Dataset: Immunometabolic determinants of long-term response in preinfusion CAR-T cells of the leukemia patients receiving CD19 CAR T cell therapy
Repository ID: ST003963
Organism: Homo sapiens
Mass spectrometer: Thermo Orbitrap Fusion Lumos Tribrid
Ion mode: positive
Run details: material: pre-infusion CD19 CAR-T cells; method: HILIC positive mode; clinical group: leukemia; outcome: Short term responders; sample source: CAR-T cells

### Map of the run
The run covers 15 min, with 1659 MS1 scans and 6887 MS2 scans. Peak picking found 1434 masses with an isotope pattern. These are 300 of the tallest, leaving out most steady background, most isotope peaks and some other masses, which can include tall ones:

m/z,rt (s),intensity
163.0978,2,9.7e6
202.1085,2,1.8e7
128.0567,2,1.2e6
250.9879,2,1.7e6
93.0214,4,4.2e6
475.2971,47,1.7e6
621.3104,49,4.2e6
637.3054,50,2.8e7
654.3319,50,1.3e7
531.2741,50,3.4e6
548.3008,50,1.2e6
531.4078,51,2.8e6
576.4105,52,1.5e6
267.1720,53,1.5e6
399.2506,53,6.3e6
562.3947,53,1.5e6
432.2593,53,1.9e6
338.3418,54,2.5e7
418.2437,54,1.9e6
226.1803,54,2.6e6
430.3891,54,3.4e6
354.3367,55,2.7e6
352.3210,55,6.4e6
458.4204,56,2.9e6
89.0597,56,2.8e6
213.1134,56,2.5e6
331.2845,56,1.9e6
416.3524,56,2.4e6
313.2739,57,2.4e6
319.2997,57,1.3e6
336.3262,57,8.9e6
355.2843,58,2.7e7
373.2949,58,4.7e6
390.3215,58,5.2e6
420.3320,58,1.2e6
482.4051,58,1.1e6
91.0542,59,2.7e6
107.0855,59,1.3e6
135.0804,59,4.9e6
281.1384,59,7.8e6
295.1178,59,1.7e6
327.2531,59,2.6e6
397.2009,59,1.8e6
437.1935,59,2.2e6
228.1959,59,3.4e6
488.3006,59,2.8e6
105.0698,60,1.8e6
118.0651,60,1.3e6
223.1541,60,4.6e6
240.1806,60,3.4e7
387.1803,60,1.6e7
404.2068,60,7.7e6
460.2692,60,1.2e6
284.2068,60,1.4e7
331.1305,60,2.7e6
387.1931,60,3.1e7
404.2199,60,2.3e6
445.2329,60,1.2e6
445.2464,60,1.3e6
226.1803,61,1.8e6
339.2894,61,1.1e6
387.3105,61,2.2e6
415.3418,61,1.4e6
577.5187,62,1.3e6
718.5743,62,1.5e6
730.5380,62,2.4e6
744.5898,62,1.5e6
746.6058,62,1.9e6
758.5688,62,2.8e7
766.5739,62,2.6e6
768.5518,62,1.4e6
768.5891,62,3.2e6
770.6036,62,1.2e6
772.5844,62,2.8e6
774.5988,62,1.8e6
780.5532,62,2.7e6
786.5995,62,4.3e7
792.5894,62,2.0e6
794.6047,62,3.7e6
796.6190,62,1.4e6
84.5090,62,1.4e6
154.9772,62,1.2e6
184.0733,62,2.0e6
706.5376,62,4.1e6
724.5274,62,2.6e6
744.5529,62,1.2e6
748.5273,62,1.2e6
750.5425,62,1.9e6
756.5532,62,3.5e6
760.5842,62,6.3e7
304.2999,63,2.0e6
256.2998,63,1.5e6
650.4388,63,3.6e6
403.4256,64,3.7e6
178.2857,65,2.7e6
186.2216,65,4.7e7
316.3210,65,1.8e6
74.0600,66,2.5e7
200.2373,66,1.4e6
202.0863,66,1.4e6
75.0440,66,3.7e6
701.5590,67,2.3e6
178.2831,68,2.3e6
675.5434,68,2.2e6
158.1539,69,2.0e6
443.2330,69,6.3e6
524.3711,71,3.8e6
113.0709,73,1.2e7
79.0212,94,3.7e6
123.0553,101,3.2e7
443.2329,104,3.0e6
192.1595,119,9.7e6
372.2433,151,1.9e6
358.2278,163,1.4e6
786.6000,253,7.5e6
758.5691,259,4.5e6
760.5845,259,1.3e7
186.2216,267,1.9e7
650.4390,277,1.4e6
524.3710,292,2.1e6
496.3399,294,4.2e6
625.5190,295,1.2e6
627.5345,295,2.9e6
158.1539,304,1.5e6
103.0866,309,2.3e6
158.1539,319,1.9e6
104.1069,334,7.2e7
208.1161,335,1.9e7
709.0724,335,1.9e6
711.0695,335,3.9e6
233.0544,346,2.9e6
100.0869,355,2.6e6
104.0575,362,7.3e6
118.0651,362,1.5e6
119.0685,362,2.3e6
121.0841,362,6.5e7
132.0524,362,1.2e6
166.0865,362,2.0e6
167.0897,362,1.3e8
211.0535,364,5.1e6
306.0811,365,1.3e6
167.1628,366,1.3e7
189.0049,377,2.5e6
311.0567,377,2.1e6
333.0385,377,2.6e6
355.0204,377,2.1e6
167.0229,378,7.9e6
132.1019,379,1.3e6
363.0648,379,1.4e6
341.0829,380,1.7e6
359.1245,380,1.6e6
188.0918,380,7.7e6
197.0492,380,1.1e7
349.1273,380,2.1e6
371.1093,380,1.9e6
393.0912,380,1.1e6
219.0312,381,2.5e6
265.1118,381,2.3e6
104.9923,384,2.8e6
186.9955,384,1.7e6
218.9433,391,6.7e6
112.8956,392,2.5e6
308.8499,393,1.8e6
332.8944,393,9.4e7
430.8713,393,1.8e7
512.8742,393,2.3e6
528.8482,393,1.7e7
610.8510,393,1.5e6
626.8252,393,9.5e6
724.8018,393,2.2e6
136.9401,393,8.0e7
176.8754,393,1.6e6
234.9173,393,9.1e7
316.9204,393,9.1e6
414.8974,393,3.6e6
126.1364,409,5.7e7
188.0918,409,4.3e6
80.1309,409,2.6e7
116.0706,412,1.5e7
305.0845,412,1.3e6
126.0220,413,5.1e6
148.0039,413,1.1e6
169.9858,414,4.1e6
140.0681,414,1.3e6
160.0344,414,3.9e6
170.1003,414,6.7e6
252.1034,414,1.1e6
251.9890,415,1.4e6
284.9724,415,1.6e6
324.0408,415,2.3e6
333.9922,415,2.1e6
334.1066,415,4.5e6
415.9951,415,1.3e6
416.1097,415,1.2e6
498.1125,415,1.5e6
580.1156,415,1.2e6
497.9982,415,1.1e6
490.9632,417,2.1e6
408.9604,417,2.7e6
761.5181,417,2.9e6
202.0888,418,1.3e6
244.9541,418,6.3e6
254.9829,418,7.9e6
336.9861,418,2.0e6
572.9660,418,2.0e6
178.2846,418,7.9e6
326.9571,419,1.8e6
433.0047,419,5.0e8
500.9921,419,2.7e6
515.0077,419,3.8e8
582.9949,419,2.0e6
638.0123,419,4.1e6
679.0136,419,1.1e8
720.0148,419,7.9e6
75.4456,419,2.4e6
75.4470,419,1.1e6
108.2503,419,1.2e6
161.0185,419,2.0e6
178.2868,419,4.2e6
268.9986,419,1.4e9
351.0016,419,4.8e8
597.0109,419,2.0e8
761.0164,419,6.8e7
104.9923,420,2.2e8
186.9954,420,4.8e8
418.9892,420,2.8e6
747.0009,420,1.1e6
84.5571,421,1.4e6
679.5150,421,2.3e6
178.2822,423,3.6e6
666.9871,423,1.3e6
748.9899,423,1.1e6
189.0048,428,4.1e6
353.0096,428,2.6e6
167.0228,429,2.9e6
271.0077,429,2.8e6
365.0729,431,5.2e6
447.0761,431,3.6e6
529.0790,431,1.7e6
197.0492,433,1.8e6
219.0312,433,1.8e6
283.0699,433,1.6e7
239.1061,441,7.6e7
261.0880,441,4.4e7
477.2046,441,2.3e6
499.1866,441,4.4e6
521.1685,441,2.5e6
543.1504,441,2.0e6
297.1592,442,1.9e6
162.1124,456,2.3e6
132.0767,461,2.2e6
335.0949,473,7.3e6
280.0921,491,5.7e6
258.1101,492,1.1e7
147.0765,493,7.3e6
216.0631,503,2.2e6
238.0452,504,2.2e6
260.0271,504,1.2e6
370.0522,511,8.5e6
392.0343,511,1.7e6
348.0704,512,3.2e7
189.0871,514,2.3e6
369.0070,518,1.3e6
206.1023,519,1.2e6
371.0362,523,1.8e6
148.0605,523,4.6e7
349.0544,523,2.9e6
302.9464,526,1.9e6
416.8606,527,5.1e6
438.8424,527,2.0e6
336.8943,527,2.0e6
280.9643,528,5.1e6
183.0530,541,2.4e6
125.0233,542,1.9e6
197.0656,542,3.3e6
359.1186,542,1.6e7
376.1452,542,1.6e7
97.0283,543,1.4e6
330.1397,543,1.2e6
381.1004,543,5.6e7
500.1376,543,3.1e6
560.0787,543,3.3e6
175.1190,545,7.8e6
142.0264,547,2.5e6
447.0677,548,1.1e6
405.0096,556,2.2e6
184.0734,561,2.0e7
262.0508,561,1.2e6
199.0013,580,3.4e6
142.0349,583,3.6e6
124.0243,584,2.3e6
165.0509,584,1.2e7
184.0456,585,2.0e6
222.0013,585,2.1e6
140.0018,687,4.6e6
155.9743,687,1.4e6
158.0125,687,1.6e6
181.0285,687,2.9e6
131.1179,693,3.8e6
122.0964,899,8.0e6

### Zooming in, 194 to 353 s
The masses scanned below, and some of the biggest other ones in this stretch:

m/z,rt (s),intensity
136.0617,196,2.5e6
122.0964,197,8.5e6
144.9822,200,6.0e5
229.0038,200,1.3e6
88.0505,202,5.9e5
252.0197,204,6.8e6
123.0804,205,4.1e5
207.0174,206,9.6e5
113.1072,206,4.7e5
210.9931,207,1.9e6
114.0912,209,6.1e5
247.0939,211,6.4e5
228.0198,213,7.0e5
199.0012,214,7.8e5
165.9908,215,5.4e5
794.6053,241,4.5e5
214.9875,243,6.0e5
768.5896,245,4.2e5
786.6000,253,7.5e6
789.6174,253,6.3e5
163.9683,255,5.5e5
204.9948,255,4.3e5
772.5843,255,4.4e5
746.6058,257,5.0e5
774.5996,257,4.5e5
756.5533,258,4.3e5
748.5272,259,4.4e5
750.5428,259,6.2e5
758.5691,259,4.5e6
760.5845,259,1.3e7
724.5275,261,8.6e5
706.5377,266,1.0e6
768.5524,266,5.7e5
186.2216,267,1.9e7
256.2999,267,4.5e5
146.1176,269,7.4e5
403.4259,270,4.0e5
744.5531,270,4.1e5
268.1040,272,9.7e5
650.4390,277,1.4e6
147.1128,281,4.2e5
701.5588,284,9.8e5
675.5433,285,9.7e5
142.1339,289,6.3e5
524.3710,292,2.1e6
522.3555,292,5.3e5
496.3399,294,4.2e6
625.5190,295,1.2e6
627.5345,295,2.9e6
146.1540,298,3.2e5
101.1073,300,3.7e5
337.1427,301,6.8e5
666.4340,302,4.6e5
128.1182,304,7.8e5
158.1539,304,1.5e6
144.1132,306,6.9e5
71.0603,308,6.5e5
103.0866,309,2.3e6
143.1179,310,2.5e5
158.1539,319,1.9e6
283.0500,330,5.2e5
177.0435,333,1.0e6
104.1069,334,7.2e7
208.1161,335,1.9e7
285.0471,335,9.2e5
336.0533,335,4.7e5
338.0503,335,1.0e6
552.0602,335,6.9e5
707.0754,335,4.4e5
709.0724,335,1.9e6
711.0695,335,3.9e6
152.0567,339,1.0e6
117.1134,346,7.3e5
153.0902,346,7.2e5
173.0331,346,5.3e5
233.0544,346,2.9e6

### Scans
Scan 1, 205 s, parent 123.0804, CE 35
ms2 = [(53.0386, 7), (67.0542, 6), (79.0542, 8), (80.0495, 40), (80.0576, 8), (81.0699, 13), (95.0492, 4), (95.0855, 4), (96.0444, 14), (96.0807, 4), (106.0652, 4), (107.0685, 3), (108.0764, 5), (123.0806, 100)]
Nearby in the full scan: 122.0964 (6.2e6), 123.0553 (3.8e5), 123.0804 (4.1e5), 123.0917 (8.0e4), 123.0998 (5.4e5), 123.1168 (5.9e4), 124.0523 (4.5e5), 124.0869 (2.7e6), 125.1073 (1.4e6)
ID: Ion C8H11O+, likely [M+H]+ of C8H10O; structure open. The spectrum may be mixed.

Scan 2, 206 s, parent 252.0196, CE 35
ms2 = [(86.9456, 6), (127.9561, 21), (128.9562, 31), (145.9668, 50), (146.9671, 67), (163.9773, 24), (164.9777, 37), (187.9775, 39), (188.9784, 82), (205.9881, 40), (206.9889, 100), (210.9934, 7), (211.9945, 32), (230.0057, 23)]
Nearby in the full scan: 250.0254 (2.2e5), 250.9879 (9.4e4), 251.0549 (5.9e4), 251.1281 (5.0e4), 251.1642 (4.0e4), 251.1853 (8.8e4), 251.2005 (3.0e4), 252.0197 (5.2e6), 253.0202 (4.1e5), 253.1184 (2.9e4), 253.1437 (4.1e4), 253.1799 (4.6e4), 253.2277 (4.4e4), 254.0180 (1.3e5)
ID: Likely inorganic or metal-containing ion. Confidence 0.80.

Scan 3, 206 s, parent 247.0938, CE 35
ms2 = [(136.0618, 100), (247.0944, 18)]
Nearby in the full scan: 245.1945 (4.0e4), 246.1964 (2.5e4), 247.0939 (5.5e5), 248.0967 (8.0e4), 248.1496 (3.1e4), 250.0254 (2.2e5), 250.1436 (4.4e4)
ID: Tentative composition C10H11N6O2+. Confidence 0.89. Class: Imidazopyrimidines.
Assigned peaks: 247.0944 C10H11N6O2+ precursor; 136.0618 C5H6N5+

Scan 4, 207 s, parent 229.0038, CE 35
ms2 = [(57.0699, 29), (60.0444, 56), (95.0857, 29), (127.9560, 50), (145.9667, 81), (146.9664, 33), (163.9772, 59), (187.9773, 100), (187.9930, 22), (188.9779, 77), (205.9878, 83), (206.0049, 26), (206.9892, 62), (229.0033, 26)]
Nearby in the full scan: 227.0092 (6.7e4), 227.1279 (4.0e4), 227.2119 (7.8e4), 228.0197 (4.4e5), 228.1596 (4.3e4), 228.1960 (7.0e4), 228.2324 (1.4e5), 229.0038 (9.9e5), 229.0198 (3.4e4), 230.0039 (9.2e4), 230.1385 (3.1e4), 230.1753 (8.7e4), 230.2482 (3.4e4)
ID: Likely inorganic or metal-containing ion. A better scan would help confirm this. Confidence 0.78.

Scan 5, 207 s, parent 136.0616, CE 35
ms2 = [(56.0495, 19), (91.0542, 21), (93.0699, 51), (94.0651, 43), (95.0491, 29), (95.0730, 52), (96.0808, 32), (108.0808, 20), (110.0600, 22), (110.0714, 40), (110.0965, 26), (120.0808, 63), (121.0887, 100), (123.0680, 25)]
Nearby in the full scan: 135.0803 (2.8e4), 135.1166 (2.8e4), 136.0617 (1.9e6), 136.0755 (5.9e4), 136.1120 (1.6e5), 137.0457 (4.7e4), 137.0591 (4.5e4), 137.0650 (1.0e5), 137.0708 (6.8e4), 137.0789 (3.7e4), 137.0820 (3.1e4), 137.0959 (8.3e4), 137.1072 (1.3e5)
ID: Composition C5H6N5+; not identified further. A better scan would help confirm this. Much of the strong signal is not assigned to this ion.

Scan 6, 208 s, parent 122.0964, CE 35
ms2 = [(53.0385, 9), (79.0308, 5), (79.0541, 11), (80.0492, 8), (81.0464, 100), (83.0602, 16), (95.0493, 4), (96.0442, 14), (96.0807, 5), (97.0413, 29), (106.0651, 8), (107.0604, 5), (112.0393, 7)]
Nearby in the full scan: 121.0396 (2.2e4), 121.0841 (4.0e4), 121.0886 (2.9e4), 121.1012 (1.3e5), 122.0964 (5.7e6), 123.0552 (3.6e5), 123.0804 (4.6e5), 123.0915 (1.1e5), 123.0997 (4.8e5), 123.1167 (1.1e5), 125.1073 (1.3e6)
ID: Composition C8H12N+; not identified further. A better scan would help confirm this. Much of the strong signal is not assigned to this ion.

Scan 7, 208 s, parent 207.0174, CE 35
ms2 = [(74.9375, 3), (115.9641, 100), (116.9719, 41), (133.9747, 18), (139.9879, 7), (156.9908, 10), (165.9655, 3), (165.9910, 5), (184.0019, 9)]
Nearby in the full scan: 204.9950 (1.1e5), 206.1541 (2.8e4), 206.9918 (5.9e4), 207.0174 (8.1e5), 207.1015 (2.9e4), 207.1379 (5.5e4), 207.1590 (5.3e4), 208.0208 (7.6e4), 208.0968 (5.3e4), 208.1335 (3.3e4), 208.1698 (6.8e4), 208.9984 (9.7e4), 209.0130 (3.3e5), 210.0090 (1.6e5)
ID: Likely inorganic or metal-containing ion. Confidence 0.80.

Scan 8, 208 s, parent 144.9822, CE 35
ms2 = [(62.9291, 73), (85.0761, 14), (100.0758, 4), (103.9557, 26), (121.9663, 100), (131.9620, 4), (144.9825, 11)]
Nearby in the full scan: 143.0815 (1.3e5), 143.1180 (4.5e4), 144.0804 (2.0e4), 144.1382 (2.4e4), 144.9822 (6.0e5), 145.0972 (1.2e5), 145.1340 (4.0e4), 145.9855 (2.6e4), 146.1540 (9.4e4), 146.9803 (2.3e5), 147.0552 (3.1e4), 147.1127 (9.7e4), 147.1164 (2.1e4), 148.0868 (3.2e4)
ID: Likely inorganic or metal-containing ion. A better scan would help confirm this. Confidence 0.78.

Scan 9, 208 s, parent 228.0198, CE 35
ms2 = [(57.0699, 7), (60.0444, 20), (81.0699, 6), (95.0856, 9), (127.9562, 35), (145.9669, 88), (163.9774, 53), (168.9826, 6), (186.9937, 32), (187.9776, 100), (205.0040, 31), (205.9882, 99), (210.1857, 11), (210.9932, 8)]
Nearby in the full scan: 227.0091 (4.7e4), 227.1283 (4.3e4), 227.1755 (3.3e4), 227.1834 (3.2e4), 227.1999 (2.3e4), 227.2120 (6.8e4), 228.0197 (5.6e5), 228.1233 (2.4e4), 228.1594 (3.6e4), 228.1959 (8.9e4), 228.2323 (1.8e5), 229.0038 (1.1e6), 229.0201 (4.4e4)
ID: Likely inorganic or metal-containing ion. Confidence 0.80.

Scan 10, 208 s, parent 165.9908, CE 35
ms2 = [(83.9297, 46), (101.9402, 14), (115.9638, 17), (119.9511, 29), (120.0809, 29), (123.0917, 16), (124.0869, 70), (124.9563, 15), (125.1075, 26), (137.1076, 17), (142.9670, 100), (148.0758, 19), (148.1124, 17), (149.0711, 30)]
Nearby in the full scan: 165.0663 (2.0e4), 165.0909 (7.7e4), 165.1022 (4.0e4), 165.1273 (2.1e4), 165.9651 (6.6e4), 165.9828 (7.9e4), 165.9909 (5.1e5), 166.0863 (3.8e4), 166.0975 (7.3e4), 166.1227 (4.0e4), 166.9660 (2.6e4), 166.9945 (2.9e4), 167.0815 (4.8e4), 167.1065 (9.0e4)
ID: No formula scored well. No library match.

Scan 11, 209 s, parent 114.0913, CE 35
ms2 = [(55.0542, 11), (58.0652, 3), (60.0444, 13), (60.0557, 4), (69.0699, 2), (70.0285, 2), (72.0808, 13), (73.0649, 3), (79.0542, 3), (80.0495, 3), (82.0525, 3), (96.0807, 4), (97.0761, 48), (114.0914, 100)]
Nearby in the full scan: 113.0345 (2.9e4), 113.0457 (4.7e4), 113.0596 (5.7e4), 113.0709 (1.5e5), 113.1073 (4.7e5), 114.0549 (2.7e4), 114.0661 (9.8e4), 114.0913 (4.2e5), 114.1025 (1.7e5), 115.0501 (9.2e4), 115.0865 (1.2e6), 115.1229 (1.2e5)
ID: Composition C6H12NO+; not identified further.

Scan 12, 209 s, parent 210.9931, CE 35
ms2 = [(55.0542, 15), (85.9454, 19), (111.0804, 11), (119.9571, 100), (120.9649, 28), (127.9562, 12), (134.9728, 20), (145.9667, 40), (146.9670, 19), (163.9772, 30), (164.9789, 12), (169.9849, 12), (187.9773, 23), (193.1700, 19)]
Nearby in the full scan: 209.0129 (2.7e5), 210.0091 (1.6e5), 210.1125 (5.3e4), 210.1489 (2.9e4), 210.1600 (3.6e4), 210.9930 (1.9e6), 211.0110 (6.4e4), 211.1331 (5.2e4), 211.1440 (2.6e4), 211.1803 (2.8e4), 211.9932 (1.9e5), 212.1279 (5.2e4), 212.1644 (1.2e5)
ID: Likely inorganic or metal-containing ion. Confidence 0.80.

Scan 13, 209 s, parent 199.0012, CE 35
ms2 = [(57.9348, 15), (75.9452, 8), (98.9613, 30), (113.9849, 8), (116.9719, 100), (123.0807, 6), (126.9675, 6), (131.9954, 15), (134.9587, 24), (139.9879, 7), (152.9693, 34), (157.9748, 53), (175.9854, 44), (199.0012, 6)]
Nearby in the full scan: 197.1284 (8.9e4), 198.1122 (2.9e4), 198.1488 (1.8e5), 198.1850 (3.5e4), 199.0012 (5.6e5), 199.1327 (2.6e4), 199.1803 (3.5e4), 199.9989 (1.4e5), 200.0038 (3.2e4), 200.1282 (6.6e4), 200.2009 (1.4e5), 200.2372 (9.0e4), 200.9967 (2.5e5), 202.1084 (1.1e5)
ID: Likely inorganic or metal-containing ion. Confidence 0.80.

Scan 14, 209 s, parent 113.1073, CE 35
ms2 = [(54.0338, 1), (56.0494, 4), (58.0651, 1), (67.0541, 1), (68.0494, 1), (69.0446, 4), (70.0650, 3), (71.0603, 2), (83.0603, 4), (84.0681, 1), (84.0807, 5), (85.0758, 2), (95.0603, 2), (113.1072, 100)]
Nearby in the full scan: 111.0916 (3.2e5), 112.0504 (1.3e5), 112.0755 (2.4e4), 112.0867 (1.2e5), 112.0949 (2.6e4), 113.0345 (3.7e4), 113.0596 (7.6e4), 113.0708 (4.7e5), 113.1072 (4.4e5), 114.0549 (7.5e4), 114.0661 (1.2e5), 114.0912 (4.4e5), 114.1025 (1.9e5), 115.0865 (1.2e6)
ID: Likely 1,4-Diazabicyclo[2.2.2]octane, C1CN2CCN1CC2 (C6H12N2, [M+H]+). Confidence 0.77. Class: Diazinanes. The spectrum may be mixed.
Chance of each structure for C6H12N2 [M+H]+: 1,4-Diazabicyclo[2.2.2]octane, C1CN2CCN1CC2 0.77; not listed 0.23
Assigned peaks: 113.1072 C6H13N2+ precursor; 85.0758 C4H9N2+ loss of C2H4; 84.0807 C5H10N+ loss of CH3N; 83.0603 C4H7N2+ loss of C2H6; 71.0603 C3H7N2+ loss of C3H6; 70.0650 C4H8N+ loss of C2H5N; 69.0446 C3H5N2+ loss of C3H8; 68.0494 C4H6N+ loss of C2H7N; 67.0541 C5H7+ loss of CH6N2; 58.0651 C3H8N+ loss of C3H5N; 56.0494 C3H6N+ loss of C3H7N; 54.0338 C3H4N+ loss of C3H9N

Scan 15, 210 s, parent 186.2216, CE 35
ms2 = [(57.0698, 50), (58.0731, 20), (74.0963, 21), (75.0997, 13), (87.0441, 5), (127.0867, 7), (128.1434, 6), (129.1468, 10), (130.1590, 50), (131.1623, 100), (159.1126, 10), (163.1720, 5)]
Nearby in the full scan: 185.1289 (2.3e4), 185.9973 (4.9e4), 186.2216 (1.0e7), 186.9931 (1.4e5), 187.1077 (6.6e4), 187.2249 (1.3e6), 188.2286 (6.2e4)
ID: Composition C12H28N+; not identified further. Much of the strong signal is not assigned to this ion.

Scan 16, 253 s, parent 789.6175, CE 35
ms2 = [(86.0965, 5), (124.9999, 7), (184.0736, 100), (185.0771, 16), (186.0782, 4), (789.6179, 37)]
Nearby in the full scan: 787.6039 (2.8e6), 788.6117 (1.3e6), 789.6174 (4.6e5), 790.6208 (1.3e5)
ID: Likely the lipid PC 36:1 (C44H86NO8P, [M+H]+). What was isolated is the M+1 isotope of that ion. Confidence 0.82.

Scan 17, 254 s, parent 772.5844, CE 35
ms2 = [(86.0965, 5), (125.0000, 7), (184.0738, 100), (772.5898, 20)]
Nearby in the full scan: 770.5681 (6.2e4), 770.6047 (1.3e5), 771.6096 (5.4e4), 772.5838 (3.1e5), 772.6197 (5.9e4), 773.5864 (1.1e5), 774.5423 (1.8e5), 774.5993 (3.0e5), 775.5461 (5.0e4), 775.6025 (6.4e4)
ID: Ion C43H83NO8P+, likely [M+H]+ of C43H82NO8P; structure open. Confidence 0.99. Class: Glycerophospholipids.
Assigned peaks: 772.5898 C43H83NO8P+ precursor; 184.0738 C5H15NO4P+; 125.0000 C2H6O4P+; 86.0965 C5H12N+

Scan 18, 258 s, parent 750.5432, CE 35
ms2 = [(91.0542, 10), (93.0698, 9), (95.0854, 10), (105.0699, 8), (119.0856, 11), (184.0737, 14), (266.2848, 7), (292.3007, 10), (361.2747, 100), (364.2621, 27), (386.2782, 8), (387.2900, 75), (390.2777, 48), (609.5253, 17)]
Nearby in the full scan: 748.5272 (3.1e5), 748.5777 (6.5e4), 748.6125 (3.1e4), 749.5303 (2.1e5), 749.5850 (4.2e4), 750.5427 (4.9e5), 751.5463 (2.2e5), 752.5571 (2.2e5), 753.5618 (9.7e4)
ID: Composition C43H77NO7P+; not identified further. Confidence 1.00. Class: Glycerophospholipids.
Assigned peaks: 609.5253 C41H69O3+; 390.2777 C20H41NO4P+; 387.2900 C25H39O3+; 364.2621 C18H39NO4P+; 361.2747 C23H37O3+; 292.3007 C20H38N+; 266.2848 C18H36N+; 184.0737 C5H15NO4P+; 119.0856 C9H11+; 105.0699 C8H9+; 95.0854 C7H11+; 93.0698 C7H9+; 91.0542 C7H7+

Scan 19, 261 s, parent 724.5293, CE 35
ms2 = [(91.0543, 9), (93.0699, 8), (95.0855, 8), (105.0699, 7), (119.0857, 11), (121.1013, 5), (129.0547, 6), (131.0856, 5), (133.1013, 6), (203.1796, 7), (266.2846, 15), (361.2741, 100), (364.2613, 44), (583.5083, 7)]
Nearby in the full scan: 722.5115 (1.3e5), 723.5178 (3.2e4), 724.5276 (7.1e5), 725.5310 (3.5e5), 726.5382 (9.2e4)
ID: Lipid PE O-36:5 (C41H74NO7P, [M+H]+); chains and positions are not fixed. Confidence 0.98.
Assigned peaks: 583.5083 C39H67O3+; 364.2613 C18H39NO4P+; 361.2741 C23H37O3+; 266.2846 C18H36N+; 203.1796 C15H23+; 133.1013 C10H13+; 131.0856 C10H11+; 129.0547 C6H9O3+; 121.1013 C9H13+; 119.0857 C9H11+; 105.0699 C8H9+; 95.0855 C7H11+; 93.0699 C7H9+; 91.0543 C7H7+

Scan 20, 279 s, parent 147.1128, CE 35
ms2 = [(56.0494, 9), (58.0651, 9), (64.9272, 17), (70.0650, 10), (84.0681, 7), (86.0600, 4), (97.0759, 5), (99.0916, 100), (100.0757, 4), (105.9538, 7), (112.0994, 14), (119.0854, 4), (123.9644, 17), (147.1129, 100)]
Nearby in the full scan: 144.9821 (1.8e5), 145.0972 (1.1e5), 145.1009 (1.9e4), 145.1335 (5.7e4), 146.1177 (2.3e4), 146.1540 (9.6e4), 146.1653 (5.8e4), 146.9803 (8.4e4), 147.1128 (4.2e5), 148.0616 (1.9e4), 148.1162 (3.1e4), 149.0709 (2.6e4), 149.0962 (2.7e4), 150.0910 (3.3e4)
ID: Composition C6H15N2O2+; not identified further. Confidence 1.00.
Assigned peaks: 147.1129 C6H15N2O2+ precursor; 99.0916 C5H11N2+ loss of CH4O2; 97.0759 C5H9N2+; 86.0600 C4H8NO+ loss of C2H7NO; 70.0650 C4H8N+ loss of C2H7NO2; 58.0651 C3H8N+ loss of C3H7NO2; 56.0494 C3H6N+ loss of C3H9NO2

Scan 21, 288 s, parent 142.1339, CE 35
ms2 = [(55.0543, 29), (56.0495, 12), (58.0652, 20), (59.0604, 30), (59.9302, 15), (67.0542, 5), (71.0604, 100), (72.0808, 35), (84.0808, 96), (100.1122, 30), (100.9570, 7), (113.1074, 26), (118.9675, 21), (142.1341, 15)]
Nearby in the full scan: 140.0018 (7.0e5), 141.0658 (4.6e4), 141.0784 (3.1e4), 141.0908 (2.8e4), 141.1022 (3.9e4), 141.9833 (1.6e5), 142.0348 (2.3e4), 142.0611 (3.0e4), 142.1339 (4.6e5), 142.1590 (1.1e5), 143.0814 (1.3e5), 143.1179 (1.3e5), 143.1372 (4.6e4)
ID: Composition C7H16N3+; not identified further. Confidence 1.00.
Assigned peaks: 142.1341 C7H16N3+ precursor; 113.1074 C6H13N2+ loss of CH3N; 100.1122 C6H14N+ loss of CH2N2; 84.0808 C5H10N+ loss of C2H6N2; 72.0808 C4H10N+ loss of C3H6N2; 71.0604 C3H7N2+ loss of C4H9N; 67.0542 C5H7+ loss of C2H9N3; 59.0604 C2H7N2+ loss of C5H9N; 58.0652 C3H8N+ loss of C4H8N2; 56.0495 C3H6N+ loss of C4H10N2; 55.0543 C4H7+ loss of C3H9N3

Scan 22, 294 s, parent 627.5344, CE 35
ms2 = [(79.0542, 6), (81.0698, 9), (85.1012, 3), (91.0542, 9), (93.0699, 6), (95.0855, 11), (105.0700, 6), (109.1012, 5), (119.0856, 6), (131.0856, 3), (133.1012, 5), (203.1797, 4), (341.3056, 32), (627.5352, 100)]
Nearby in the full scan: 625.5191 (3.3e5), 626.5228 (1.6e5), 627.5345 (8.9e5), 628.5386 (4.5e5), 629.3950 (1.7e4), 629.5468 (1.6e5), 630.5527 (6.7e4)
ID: Composition C41H71O4+; not identified further. Confidence 0.96. Class: Glycerolipids.
Assigned peaks: 627.5352 C41H71O4+ precursor; 341.3056 C21H41O3+; 203.1797 C15H23+; 133.1012 C10H13+; 131.0856 C10H11+; 119.0856 C9H11+; 109.1012 C8H13+; 105.0700 C8H9+; 95.0855 C7H11+; 93.0699 C7H9+; 91.0542 C7H7+; 85.1012 C6H13+; 81.0698 C6H9+; 79.0542 C6H7+

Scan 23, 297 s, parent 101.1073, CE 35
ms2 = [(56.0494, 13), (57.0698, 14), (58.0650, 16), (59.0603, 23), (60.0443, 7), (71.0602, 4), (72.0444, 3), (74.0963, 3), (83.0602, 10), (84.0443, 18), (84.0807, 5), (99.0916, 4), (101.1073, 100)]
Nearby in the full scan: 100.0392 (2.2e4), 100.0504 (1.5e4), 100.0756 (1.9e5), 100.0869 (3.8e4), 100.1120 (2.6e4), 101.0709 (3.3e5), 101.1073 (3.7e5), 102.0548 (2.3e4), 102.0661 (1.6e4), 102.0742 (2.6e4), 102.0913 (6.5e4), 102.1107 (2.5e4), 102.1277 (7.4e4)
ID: Ion C5H13N2+, likely [M+H]+ of C5H12N2; structure open. Confidence 0.99.
Chance of each structure for C5H12N2 [M+H]+: N-Methylpiperazine, CN1CCNCC1 0.11; 1,4-Diazacycloheptane, C1CNCCNC1 0.08; 2-methylpiperazine, CC1CNCCN1 0.04; not listed 0.77
Assigned peaks: 101.1073 C5H13N2+ precursor; 84.0807 C5H10N+ loss of NH3; 74.0963 C4H12N+ loss of HCN; 71.0602 C3H7N2+ loss of C2H6; 59.0603 C2H7N2+ loss of C3H6; 58.0650 C3H8N+ loss of C2H5N; 57.0698 C4H9+ loss of CH4N2; 56.0494 C3H6N+ loss of C2H7N

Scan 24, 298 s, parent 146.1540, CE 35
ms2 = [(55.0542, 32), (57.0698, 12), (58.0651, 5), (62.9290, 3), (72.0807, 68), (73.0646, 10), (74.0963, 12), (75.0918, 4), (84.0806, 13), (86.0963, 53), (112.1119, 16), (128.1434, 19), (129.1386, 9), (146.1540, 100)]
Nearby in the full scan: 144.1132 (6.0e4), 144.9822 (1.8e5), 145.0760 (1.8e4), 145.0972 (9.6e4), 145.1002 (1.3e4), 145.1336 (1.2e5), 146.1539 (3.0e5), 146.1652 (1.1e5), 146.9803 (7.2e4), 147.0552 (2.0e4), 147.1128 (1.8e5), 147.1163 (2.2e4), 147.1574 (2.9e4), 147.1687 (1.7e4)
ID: Ion C8H20NO+, likely [M+H]+ of C8H19NO; structure open. Confidence 0.99.
Assigned peaks: 146.1540 C8H20NO+ precursor; 128.1434 C8H18N+ loss of H2O; 112.1119 C7H14N+; 86.0963 C5H12N+ loss of C3H8O; 84.0806 C5H10N+; 74.0963 C4H12N+ loss of C4H8O; 73.0646 C4H9O+ loss of C4H11N; 72.0807 C4H10N+ loss of C4H10O; 58.0651 C3H8N+ loss of C5H12O; 57.0698 C4H9+ loss of C4H11NO; 55.0542 C4H7+

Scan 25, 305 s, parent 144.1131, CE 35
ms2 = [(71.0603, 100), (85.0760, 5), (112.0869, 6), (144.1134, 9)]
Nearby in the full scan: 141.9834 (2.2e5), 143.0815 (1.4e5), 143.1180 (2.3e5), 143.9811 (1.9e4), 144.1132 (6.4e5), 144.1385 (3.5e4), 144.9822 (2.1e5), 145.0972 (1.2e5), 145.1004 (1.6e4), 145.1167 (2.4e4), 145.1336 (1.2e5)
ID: Composition C6H14N3O+; not identified further. Confidence 0.98.
Assigned peaks: 144.1134 C6H14N3O+ precursor; 112.0869 C5H10N3+ loss of CH4O; 85.0760 C4H9N2+ loss of C2H5NO; 71.0603 C3H7N2+ loss of C3H7NO

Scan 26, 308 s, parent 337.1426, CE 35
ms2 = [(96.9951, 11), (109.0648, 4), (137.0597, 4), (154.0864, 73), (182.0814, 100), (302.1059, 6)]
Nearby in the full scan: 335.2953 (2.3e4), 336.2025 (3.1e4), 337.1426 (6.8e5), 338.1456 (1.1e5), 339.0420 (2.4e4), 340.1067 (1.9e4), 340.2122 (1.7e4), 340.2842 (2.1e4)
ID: Tentative composition C13H25N2O6S+. Confidence 0.74.
Assigned peaks: 302.1059 C13H20NO5S+ loss of H2O + NH3; 182.0814 C9H12NO3+; 154.0864 C8H12NO2+; 137.0597 C8H9O2+; 109.0648 C7H9O+; 96.9951 CH5O3S+

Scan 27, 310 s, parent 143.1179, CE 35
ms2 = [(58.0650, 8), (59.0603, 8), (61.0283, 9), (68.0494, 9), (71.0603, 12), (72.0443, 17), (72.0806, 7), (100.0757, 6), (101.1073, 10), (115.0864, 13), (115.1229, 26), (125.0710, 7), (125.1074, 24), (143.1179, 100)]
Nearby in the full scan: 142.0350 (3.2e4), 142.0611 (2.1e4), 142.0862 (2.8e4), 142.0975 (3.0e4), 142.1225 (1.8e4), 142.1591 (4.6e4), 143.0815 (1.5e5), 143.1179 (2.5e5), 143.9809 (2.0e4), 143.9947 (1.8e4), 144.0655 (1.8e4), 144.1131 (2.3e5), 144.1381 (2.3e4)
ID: Ion C7H15N2O+, likely [M+H]+ of C7H14N2O; structure open. Confidence 0.82.
Assigned peaks: 143.1179 C7H15N2O+ precursor; 125.1074 C7H13N2+ loss of H2O; 115.1229 C6H15N2+ loss of CO; 115.0864 C5H11N2O+ loss of C2H4; 101.1073 C5H13N2+ loss of C2H2O; 100.0757 C5H10NO+ loss of C2H5N; 72.0806 C4H10N+ loss of C3H5NO; 72.0443 C3H6NO+ loss of C4H9N; 71.0603 C3H7N2+ loss of C4H8O; 68.0494 C4H6N+ loss of C3H9NO; 59.0603 C2H7N2+ loss of C5H8O; 58.0650 C3H8N+ loss of C4H7NO

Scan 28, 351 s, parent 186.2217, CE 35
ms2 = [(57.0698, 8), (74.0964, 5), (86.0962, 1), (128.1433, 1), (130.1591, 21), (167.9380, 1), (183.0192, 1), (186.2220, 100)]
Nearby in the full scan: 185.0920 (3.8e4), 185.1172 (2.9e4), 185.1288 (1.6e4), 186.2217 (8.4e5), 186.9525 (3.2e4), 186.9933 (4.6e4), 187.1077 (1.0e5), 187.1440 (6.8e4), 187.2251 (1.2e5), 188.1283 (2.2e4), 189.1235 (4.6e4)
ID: [M+H]+, C12H27N, CCCCN(CCCC)CCCC, Tributylamine [level 2].
Assigned peaks: 186.2220 C12H28N+ precursor; 130.1591 C8H20N+ (*N(CCCC)CCCC); 128.1433 C8H18N+ (*N(CCCC)CCCC); 86.0962 C5H12N+; 74.0964 C4H12N+; 57.0698 C4H9+ (*CCCC)

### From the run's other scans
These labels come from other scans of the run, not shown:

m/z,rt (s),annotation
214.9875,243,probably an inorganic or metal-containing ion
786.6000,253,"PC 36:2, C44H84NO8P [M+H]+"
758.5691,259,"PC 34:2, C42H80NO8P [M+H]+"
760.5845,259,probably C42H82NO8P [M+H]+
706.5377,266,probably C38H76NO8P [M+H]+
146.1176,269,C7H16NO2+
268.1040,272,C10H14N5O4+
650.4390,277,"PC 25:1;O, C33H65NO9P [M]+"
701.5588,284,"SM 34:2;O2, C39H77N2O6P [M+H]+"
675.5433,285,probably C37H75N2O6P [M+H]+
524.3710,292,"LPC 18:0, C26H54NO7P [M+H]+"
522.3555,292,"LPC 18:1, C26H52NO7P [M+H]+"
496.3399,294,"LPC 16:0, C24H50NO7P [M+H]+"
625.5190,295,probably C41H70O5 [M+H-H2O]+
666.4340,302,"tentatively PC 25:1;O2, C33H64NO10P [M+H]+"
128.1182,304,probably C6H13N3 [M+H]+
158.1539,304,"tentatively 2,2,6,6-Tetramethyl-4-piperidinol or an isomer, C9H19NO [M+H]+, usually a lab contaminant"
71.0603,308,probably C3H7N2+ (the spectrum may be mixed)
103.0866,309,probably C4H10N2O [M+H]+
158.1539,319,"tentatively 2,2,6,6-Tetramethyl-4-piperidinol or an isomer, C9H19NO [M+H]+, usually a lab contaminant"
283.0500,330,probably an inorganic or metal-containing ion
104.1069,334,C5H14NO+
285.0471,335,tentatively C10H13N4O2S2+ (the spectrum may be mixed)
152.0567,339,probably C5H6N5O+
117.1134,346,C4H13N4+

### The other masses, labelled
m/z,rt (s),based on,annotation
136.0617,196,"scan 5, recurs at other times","probably C5H6N5+ (the spectrum may be mixed) (perhaps background, or a peak's tail)"
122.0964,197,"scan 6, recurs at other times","probably C8H12N+ (the spectrum may be mixed) (perhaps background, or a peak's tail)"
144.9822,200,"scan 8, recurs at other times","probably an inorganic or metal-containing ion (perhaps background, or a peak's tail)"
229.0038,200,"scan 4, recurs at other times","probably an inorganic or metal-containing ion (perhaps background, or a peak's tail)"
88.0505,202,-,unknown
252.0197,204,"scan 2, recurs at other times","probably an inorganic or metal-containing ion (perhaps background, or a peak's tail)"
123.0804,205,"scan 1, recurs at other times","probably C8H10O [M+H]+ (the spectrum may be mixed) (perhaps background, or a peak's tail)"
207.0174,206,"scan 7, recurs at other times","probably an inorganic or metal-containing ion (perhaps background, or a peak's tail)"
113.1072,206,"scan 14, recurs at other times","likely 1,4-Diazabicyclo[2.2.2]octane, C6H12N2 [M+H]+ (the spectrum may be mixed), usually a lab contaminant (perhaps background, or a peak's tail)"
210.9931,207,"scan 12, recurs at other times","probably an inorganic or metal-containing ion (perhaps background, or a peak's tail)"
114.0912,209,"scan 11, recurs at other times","probably C6H12NO+ (perhaps background, or a peak's tail)"
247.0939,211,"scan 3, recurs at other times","tentatively C10H11N6O2+ (perhaps background, or a peak's tail)"
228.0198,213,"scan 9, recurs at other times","probably an inorganic or metal-containing ion (perhaps background, or a peak's tail)"
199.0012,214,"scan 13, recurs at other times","probably an inorganic or metal-containing ion (perhaps background, or a peak's tail)"
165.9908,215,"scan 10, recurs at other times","unknown (perhaps background, or a peak's tail)"
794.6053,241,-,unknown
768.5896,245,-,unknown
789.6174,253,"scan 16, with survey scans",probably an isotope peak of 786.6000
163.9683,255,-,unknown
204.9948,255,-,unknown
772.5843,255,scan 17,probably C43H82NO8P [M+H]+
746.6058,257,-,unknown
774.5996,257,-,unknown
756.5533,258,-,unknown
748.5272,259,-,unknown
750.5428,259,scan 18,C43H77NO7P+
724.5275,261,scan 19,"PE O-36:5, C41H74NO7P [M+H]+"
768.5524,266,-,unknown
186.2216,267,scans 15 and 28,"putatively Tributylamine, C12H27N [M+H]+, usually a lab contaminant"
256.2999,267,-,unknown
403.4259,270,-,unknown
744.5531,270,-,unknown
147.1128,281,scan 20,C6H15N2O2+
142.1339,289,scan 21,C7H16N3+
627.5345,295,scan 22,C41H71O4+
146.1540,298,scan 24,probably C8H19NO [M+H]+
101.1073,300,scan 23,probably C5H12N2 [M+H]+
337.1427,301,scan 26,tentatively C13H25N2O6S+
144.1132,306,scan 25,C6H14N3O+
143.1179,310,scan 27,probably C7H14N2O [M+H]+
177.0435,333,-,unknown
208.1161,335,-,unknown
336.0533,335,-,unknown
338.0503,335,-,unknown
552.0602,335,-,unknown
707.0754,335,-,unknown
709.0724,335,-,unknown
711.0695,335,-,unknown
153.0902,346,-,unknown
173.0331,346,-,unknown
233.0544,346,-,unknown